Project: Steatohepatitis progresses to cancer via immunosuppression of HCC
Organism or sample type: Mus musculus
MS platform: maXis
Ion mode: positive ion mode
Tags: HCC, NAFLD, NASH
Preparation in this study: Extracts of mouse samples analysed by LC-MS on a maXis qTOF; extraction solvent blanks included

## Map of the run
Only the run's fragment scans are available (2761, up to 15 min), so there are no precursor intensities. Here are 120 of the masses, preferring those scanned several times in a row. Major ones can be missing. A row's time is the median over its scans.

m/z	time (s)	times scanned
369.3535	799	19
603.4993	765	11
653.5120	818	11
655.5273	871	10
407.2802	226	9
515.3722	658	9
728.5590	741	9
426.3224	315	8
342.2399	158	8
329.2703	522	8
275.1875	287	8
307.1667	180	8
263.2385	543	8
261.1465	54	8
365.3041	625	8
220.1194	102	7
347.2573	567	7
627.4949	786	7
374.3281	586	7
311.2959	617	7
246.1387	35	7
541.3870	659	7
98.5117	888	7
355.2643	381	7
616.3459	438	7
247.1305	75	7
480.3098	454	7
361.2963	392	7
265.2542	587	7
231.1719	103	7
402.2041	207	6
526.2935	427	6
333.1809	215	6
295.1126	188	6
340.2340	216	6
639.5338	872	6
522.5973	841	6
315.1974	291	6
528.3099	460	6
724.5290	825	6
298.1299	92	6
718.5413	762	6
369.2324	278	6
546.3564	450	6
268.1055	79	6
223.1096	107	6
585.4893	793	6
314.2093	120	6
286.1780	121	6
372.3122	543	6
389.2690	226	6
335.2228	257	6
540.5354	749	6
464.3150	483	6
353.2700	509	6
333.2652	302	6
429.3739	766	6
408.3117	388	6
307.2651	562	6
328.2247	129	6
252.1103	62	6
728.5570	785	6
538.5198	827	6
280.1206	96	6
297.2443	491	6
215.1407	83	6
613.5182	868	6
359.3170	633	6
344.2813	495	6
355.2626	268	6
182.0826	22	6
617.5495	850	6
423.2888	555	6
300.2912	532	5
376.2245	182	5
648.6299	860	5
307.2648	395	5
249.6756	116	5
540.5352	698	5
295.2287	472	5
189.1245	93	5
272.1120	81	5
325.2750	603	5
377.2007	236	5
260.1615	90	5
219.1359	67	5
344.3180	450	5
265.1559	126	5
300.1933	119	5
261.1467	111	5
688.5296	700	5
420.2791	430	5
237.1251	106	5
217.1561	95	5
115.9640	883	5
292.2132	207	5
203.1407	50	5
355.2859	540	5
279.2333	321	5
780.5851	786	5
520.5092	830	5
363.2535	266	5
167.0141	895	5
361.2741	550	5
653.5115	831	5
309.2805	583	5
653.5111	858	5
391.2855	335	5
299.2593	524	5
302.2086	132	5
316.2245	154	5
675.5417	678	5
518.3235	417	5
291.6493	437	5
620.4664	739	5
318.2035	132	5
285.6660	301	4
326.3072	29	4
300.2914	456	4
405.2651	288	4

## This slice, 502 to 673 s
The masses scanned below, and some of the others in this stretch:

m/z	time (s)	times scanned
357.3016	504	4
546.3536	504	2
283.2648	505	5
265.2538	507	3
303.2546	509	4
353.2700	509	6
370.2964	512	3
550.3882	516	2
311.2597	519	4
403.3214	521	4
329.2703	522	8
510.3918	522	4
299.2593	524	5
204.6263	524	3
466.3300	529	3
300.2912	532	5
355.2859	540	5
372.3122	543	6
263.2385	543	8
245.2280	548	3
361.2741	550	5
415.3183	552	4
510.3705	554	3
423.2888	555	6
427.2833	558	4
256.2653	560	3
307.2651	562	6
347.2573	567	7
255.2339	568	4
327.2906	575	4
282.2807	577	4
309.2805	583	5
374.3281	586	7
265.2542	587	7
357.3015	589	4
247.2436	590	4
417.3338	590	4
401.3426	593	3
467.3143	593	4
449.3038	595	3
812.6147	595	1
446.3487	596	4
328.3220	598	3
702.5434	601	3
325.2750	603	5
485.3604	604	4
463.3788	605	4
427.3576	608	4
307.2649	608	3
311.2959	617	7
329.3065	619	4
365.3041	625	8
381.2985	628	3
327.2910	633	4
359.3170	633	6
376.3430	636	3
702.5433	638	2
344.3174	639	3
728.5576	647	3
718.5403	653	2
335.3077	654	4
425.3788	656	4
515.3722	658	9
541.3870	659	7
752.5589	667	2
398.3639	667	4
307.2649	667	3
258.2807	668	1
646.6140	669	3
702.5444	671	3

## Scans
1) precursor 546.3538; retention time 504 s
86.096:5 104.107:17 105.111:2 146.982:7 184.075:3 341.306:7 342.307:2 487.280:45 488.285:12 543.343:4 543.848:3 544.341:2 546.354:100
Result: C26H54NO7P, seen as [M+Na]+: LPC 18:0. Belongs to lysophosphatidylcholine.
Assigned peaks: 86.096: C5H12N+ | 104.107: C5H14NO+ | 146.982: C2H5NaO4P+ | 341.306: C21H41O3+ | 487.280: C23H45NaO7P+ (loss of C3H9N) | 546.354: C26H54NNaO7P+ precursor

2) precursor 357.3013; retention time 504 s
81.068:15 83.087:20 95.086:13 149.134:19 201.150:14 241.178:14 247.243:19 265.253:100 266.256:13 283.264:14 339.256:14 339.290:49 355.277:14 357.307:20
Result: Composition C21H41O4+; not identified further.
Assigned peaks: 83.087: C6H11+ | 95.086: C7H11+ | 149.134: C11H17+ | 201.150: C11H21O3+ | 247.243: C18H31+ | 265.253: C18H33O+ (loss of C3H8O3) | 283.264: C18H35O2+ (loss of C3H6O2) | 339.290: C21H39O3+ (loss of H2O)

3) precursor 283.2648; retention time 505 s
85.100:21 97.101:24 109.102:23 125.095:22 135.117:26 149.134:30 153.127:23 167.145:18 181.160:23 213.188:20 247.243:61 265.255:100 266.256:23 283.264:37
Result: C18H35O2+; most likely C18H34O2 as [M+H]+. No structure assigned.
Assigned peaks: 97.101: C7H13+ | 109.102: C8H13+ | 125.095: C8H13O+ | 135.117: C10H15+ | 149.134: C11H17+ | 153.127: C10H17O+ | 167.145: C11H19O+ | 181.160: C12H21O+ | 247.243: C18H31+ (loss of 2 H2O) | 265.255: C18H33O+ (loss of H2O) | 283.264: C18H35O2+ precursor

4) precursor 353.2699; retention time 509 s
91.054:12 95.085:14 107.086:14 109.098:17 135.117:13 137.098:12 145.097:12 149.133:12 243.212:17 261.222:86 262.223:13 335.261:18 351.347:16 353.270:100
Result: Composition C21H37O4+; not identified further.
Assigned peaks: 91.054: C7H7+ | 95.085: C7H11+ | 107.086: C8H11+ | 135.117: C10H15+ | 149.133: C11H17+ | 243.212: C18H27+ | 261.222: C18H29O+ (loss of C3H8O3) | 335.261: C21H35O3+ (loss of H2O) | 353.270: C21H37O4+ precursor

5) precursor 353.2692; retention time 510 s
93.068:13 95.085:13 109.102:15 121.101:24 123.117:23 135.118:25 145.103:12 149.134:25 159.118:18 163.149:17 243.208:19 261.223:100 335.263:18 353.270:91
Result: Composition C21H37O4+; not identified further. Class: Fatty Acyls.
Assigned peaks: 109.102: C8H13+ | 121.101: C9H13+ | 123.117: C9H15+ | 135.118: C10H15+ | 145.103: C11H13+ | 149.134: C11H17+ | 159.118: C12H15+ | 163.149: C12H19+ | 261.223: C18H29O+ (loss of C3H8O3) | 353.270: C21H37O4+ precursor

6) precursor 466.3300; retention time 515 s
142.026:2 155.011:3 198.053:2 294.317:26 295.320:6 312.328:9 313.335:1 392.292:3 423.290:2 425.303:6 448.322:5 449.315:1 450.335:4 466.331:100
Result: C23H49NO6P+; most likely C23H48NO6P as [M+H]+. No structure assigned. Class: Glycerophospholipids.
Assigned peaks: 142.026: C2H9NO4P+ | 155.011: C3H8O5P+ | 198.053: C5H13NO5P+ | 294.317: C20H40N+ | 312.328: C20H42NO+ | 392.292: C20H43NO4P+ (loss of C3H6O2) | 423.290: C21H44O6P+ (loss of C2H5N) | 425.303: C21H46O6P+ (loss of C2H3N) | 448.322: C23H47NO5P+ (loss of H2O) | 466.331: C23H49NO6P+ precursor
Candidates for C23H48NO6P [M+H]+, with the chance of each: CCCCCCCCC=CCCCCCCCCNCCOP(=O)(O)OCC(O)CO (in silico) 9% | other 91%

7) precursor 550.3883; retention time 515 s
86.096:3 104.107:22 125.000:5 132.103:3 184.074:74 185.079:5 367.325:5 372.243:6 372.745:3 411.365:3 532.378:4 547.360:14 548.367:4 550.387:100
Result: Fragments are those of a lysophosphatidylcholine. Mass fits LPC 20:1, C28H56NO7P, as [M+H]+.
Assigned peaks: 86.096: C5H12N+ | 104.107: C5H14NO+ | 125.000: C2H6O4P+ | 132.103: C6H14NO2+ | 184.074: C5H15NO4P+ | 532.378: C28H55NO6P+ (loss of H2O) | 550.387: C28H57NO7P+ precursor

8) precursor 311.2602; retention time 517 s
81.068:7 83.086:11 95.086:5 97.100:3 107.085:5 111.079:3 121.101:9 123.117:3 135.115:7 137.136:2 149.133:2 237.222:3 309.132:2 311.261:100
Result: Composition C19H35O3+; not identified further.
Assigned peaks: 83.086: C6H11+ | 95.086: C7H11+ | 107.085: C8H11+ | 121.101: C9H13+ | 123.117: C9H15+ | 149.133: C11H17+ | 237.222: C16H29O+ (loss of C3H6O2) | 311.261: C19H35O3+ precursor

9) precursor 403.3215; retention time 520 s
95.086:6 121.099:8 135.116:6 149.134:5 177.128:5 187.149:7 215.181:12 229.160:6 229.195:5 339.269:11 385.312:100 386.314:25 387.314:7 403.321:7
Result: Composition C26H43O3+; not identified further. Class: Steroids and steroid derivatives.
Assigned peaks: 95.086: C7H11+ | 135.116: C10H15+ | 177.128: C12H17O+ | 187.149: C14H19+ | 215.181: C16H23+ | 229.160: C16H21O+ | 229.195: C17H25+ | 339.269: C24H35O+ | 385.312: C26H41O2+ (loss of H2O) | 403.321: C26H43O3+ precursor

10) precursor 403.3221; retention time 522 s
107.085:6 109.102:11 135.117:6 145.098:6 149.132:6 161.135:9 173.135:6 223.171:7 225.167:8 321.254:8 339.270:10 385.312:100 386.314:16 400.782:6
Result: Composition C26H43O3+; not identified further. Class: Steroids and steroid derivatives.
Assigned peaks: 107.085: C8H11+ | 109.102: C8H13+ | 135.117: C10H15+ | 149.132: C11H17+ | 223.171: C14H23O2+ | 339.270: C24H35O+ | 385.312: C26H41O2+ (loss of H2O)

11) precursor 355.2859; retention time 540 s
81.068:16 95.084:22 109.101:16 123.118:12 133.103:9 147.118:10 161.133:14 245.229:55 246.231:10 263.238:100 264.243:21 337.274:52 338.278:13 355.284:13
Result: [M+H]+ of MG 18:2, C21H38O4; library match, given at the level the spectrum supports. (monoacylglycerol).
Assigned peaks: 109.101: C8H13+ | 123.118: C9H15+ | 133.103: C10H13+ | 147.118: C11H15+ | 161.133: C12H17+ | 245.229: C18H29+ | 263.238: C18H31O+ (loss of C3H8O3) | 337.274: C21H37O3+ (loss of H2O) | 355.284: C21H39O4+ precursor

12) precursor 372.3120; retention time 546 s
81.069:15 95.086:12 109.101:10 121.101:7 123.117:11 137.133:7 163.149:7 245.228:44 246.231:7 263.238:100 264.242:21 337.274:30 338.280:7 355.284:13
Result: Comes out with scan 11, and the two masses fit one molecule, C21H38O4, as [M+H]+ there and [M+NH4]+ here. Tentative: MG 18:2 (C21H38O4, [M+NH4]+). (monoacylglycerol).
Assigned peaks: 81.069: C6H9+ | 95.086: C7H11+ | 109.101: C8H13+ | 121.101: C9H13+ | 123.117: C9H15+ | 137.133: C10H17+ | 163.149: C12H19+ | 245.228: C18H29+ | 263.238: C18H31O+ | 337.274: C21H37O3+ (loss of H2O + NH3)

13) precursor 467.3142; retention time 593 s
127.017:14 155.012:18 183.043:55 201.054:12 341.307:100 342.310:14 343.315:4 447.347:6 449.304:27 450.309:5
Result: C23H48O7P+; most likely C23H47O7P as [M+H]+. No structure assigned. Class: Glycerophospholipids.
Assigned peaks: 127.017: C2H8O4P+ | 155.012: C3H8O5P+ | 341.307: C21H41O3+ | 449.304: C23H46O6P+ (loss of H2O)
Candidates for C23H47O7P [M+H]+, with the chance of each: CCCCCCCCCCCCCCCCCC(=O)OCC(O)COP(=O)(O)OCC (in silico) 15% | CCCCCCCCCCCCCCCCCC(=O)OCC(O)COP(=O)(OC)OC (in silico) 6% | other 79%

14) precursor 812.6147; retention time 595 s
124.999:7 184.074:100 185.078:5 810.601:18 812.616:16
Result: [M+H]+ of PC 38:3, C46H86NO8P (rule-based lipid annotation).
Assigned peaks: 124.999: C2H6O4P+ | 184.074: C5H15NO4P+ | 812.616: C46H87NO8P+ precursor

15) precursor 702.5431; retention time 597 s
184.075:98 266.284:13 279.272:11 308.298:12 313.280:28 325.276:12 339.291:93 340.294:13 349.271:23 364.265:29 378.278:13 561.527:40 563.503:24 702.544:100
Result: Composition C39H77NO7P+; not identified further. Class: Glycerophospholipids.
Assigned peaks: 266.284: C18H36N+ | 308.298: C20H38NO+ | 313.280: C22H35N+• | 325.276: C20H37O3+ | 339.291: C21H39O3+ | 561.527: C37H69O3+ | 563.503: C36H67O4+ | 702.544: C39H77NO7P+ precursor

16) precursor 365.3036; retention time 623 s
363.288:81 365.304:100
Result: Composition C21H42NaO3+; not identified further. This ion alone may not settle the call.

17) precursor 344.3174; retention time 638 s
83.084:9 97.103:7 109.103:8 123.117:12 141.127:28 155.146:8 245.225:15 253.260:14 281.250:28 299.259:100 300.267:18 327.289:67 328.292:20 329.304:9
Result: C20H42NO3+; most likely C20H38O3 as [M+NH4]+. No structure assigned. Class: Fatty Acyls.
Assigned peaks: 97.103: C7H13+ | 123.117: C9H15+ | 141.127: C9H17O+ | 245.225: C18H29+ | 281.250: C18H33O2+ | 299.259: C18H35O3+ (loss of C2H7N) | 327.289: C20H39O3+ (loss of NH3)
Candidates for C20H38O3 [M+NH4]+, with the chance of each: ethyl 10-oxooctadecanoate, CCCCCCCCC(=O)CCCCCCCCC(=O)OCC 15% | other 85%

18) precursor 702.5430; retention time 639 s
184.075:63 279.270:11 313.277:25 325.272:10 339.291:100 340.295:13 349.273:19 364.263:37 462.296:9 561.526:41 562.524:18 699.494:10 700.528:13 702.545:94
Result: Composition C39H77NO7P+; not identified further. Class: Glycerophospholipids.
Assigned peaks: 279.270: C19H35O+ | 313.277: C19H37O3+ | 339.291: C21H39O3+ | 349.273: C22H37O3+ | 462.296: C23H45NO6P+ | 561.526: C37H69O3+ | 562.524: C36H68NO3+ | 702.545: C39H77NO7P+ precursor

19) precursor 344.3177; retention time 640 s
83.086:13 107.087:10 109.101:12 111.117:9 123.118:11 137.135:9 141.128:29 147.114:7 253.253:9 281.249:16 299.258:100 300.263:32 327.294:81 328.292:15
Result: C20H42NO3+; most likely C20H38O3 as [M+NH4]+. No structure assigned. Class: Fatty Acyls.
Assigned peaks: 83.086: C6H11+ | 107.087: C8H11+ | 109.101: C8H13+ | 111.117: C8H15+ | 123.118: C9H15+ | 141.128: C9H17O+ | 253.253: C17H33O+ (loss of C3H9NO2) | 281.249: C18H33O2+ | 299.258: C18H35O3+ (loss of C2H7N)
Candidates for C20H38O3 [M+NH4]+, with the chance of each: ethyl 10-oxooctadecanoate, CCCCCCCCC(=O)CCCCCCCCC(=O)OCC 15% | other 85%

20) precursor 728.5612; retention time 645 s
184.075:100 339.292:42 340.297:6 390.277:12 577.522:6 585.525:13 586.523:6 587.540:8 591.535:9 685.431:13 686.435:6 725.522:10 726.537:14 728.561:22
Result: Composition C41H79NO7P+; not identified further. Class: Glycerophospholipids.
Assigned peaks: 339.292: C21H39O3+ | 577.522: C37H69O4+ | 585.525: C39H69O3+ | 586.523: C38H68NO3+ | 587.540: C39H71O3+ | 591.535: C38H71O4+ | 728.561: C41H79NO7P+ precursor

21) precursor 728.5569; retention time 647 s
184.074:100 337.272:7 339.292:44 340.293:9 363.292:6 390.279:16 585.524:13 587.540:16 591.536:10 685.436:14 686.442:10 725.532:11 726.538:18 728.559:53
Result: Composition C41H79NO7P+; not identified further. Class: Glycerophospholipids. A better scan would help confirm this.
Assigned peaks: 184.074: C5H15NO4P+ | 339.292: C21H39O3+ | 363.292: C23H39O3+ | 585.524: C39H69O3+ | 587.540: C39H71O3+ | 591.536: C38H71O4+ | 728.559: C41H79NO7P+ precursor

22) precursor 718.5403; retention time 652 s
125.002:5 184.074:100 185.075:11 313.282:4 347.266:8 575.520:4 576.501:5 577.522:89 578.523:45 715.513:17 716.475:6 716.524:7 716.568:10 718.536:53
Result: Composition C39H77NO8P+; not identified further. Class: Glycerophospholipids.
Assigned peaks: 184.074: C5H15NO4P+ | 575.520: C34H72O4P+ | 576.501: C36H66NO4+ | 577.522: C37H69O4+ | 718.536: C39H77NO8P+ precursor

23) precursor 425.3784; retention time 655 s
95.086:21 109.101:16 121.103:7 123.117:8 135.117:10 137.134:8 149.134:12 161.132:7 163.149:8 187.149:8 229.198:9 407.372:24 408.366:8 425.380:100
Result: Composition C30H49O+; not identified further.
Assigned peaks: 95.086: C7H11+ | 109.101: C8H13+ | 121.103: C9H13+ | 123.117: C9H15+ | 135.117: C10H15+ | 137.134: C10H17+ | 149.134: C11H17+ | 163.149: C12H19+ | 187.149: C14H19+ | 229.198: C17H25+ | 407.372: C30H47+ (loss of H2O) | 425.380: C30H49O+ precursor

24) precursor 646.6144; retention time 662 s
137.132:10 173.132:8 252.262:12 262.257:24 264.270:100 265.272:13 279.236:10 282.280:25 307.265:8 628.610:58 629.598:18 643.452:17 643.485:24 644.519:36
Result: Cer 18:1;O2/24:2, C42H79NO3, [M+H]+; ceramide by its class-specific fragments.
Assigned peaks: 137.132: C10H17+ | 173.132: C13H17+ | 264.270: C18H34N+ | 282.280: C18H36NO+ | 307.265: C20H35O2+

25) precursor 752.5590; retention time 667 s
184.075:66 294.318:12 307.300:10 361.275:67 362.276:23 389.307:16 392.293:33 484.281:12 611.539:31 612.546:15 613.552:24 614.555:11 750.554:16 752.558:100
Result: Composition C43H79NO7P+; not identified further. Class: Glycerophospholipids.
Assigned peaks: 294.318: C20H40N+ | 307.300: C21H39O+ | 361.275: C23H37O3+ | 389.307: C25H41O3+ | 484.281: C25H43NO6P+ | 611.539: C41H71O3+ | 612.546: C37H75NO3P+

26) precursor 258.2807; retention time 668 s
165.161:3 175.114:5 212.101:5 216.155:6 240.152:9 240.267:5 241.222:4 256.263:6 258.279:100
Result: Tentative composition C16H36NO+.

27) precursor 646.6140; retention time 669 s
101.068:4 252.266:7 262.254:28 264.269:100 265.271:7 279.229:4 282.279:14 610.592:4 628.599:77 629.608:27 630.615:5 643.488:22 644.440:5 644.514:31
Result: Lipid: Cer 18:1;O2/24:2 (C42H79NO3, [M+H]+).
Assigned peaks: 262.254: C18H32N+ | 264.269: C18H34N+ | 282.279: C18H36NO+ | 610.592: C42H76NO+ (loss of 2 H2O) | 629.608: C42H79NO2+•

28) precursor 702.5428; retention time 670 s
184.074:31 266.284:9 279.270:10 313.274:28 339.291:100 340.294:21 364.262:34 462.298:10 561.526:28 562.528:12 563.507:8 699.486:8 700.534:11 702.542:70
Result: Composition C39H77NO7P+; not identified further. Class: Glycerophospholipids.
Assigned peaks: 184.074: C5H15NO4P+ | 266.284: C18H36N+ | 279.270: C19H35O+ | 313.274: C19H37O3+ | 339.291: C21H39O3+ | 364.262: C18H39NO4P+ | 462.298: C23H45NO6P+ | 561.526: C37H69O3+ | 563.507: C36H67O4+ | 702.542: C39H77NO7P+ precursor

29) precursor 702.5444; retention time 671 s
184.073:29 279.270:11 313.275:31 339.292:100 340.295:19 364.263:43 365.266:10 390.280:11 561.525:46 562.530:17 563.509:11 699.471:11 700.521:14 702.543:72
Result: Composition C39H77NO7P+; not identified further. Class: Glycerophospholipids.
Assigned peaks: 184.073: C5H15NO4P+ | 279.270: C19H35O+ | 313.275: C19H37O3+ | 339.292: C21H39O3+ | 390.280: C20H41NO4P+ | 561.525: C37H69O3+ | 563.509: C36H67O4+ | 702.543: C39H77NO7P+ precursor

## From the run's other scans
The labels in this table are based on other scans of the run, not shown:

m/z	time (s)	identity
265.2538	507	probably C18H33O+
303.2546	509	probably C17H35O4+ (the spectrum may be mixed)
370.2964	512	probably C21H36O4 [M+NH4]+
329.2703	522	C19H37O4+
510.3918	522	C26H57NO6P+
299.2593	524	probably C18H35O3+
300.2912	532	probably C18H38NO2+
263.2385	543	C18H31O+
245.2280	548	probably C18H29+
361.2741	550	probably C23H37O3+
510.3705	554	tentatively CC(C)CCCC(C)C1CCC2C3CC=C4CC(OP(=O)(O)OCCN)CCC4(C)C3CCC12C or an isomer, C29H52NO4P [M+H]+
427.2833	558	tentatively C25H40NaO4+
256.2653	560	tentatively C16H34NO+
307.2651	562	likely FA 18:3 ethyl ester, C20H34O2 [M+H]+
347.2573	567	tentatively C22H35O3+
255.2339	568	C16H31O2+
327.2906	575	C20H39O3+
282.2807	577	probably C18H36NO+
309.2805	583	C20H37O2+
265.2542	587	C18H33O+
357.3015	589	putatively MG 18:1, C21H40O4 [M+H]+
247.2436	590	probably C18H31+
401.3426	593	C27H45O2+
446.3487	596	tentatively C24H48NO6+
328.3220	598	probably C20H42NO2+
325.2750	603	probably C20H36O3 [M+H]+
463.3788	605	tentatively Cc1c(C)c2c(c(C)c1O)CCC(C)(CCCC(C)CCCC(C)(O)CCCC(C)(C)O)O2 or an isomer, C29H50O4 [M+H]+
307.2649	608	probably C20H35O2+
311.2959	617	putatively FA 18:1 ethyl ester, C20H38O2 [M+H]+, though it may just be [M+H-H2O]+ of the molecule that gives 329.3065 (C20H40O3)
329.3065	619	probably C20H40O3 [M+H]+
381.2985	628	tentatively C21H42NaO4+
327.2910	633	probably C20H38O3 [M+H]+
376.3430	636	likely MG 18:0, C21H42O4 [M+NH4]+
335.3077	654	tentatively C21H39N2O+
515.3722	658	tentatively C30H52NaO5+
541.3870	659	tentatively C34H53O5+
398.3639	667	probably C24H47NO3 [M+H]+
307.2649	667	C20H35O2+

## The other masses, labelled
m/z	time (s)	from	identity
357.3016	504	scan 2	C21H41O4+
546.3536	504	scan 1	putatively LPC 18:0, C26H54NO7P [M+Na]+
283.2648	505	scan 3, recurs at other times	probably C18H34O2 [M+H]+ (perhaps background, or a peak's tail)
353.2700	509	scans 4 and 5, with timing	probably [M+H]+ of the molecule that gives 370.2964 (C21H36O4)
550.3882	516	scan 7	LPC 20:1, C28H56NO7P [M+H]+
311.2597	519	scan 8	C19H35O3+
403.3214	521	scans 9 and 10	C26H43O3+
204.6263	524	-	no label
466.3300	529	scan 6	probably C23H48NO6P [M+H]+
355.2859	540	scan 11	putatively MG 18:2, C21H38O4 [M+H]+
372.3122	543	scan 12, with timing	probably [M+NH4]+ of the molecule that gives 355.2859 (putatively MG 18:2)
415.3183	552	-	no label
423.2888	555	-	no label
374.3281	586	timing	probably [M+NH4]+ of the molecule that gives 357.3015 (putatively MG 18:1)
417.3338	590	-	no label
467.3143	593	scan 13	probably C23H47O7P [M+H]+
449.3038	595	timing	probably [M+H-H2O]+ of the molecule that gives 467.3143 (C23H47O7P)
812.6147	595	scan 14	PC 38:3, C46H86NO8P [M+H]+
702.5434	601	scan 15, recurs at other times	C39H77NO7P+ (perhaps background, or a peak's tail)
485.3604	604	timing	probably [M+Na]+ of the molecule that gives 463.3788 (C29H50O4)
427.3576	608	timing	probably [M+H-2H2O]+ of the molecule that gives 463.3788 (C29H50O4)
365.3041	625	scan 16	probably C21H42NaO3+
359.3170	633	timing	probably [M+H]+ of the molecule that gives 376.3430 (likely MG 18:0)
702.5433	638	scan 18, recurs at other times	C39H77NO7P+ (perhaps background, or a peak's tail)
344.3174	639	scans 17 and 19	probably C20H38O3 [M+NH4]+
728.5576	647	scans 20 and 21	C41H79NO7P+
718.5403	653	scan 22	C39H77NO8P+
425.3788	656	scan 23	C30H49O+
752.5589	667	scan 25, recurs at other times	C43H79NO7P+ (perhaps background, or a peak's tail)
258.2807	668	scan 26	tentatively C16H36NO+
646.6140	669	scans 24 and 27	Cer 18:1;O2/24:2, C42H79NO3 [M+H]+
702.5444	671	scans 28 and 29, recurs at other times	C39H77NO7P+ (perhaps background, or a peak's tail)

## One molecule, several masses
- At 512 s, 2 masses probably come from one molecule, C21H36O4: 370.2964 [M+NH4]+ and 353.2700 [M+H]+.
- At 540 s, 2 masses probably come from one molecule, putatively MG 18:2 (C21H38O4): 355.2859 [M+H]+ and 372.3122 [M+NH4]+.
- At 589 s, 2 masses probably come from one molecule, putatively MG 18:1 (C21H40O4): 357.3015 [M+H]+ and 374.3281 [M+NH4]+.
- At 593 s, 2 masses probably come from one molecule, C23H47O7P: 467.3143 [M+H]+ and 449.3038 [M+H-H2O]+.
- At 605 s, 3 masses probably come from one molecule, tentatively Cc1c(C)c2c(c(C)c1O)CCC(C)(CCCC(C)CCCC(C)(O)CCCC(C)(C)O)O2 or an isomer (C29H50O4): 463.3788 [M+H]+, 485.3604 [M+Na]+ and 427.3576 [M+H-2H2O]+.
- At 636 s, 2 masses probably come from one molecule, likely MG 18:0 (C21H42O4): 376.3430 [M+NH4]+ and 359.3170 [M+H]+.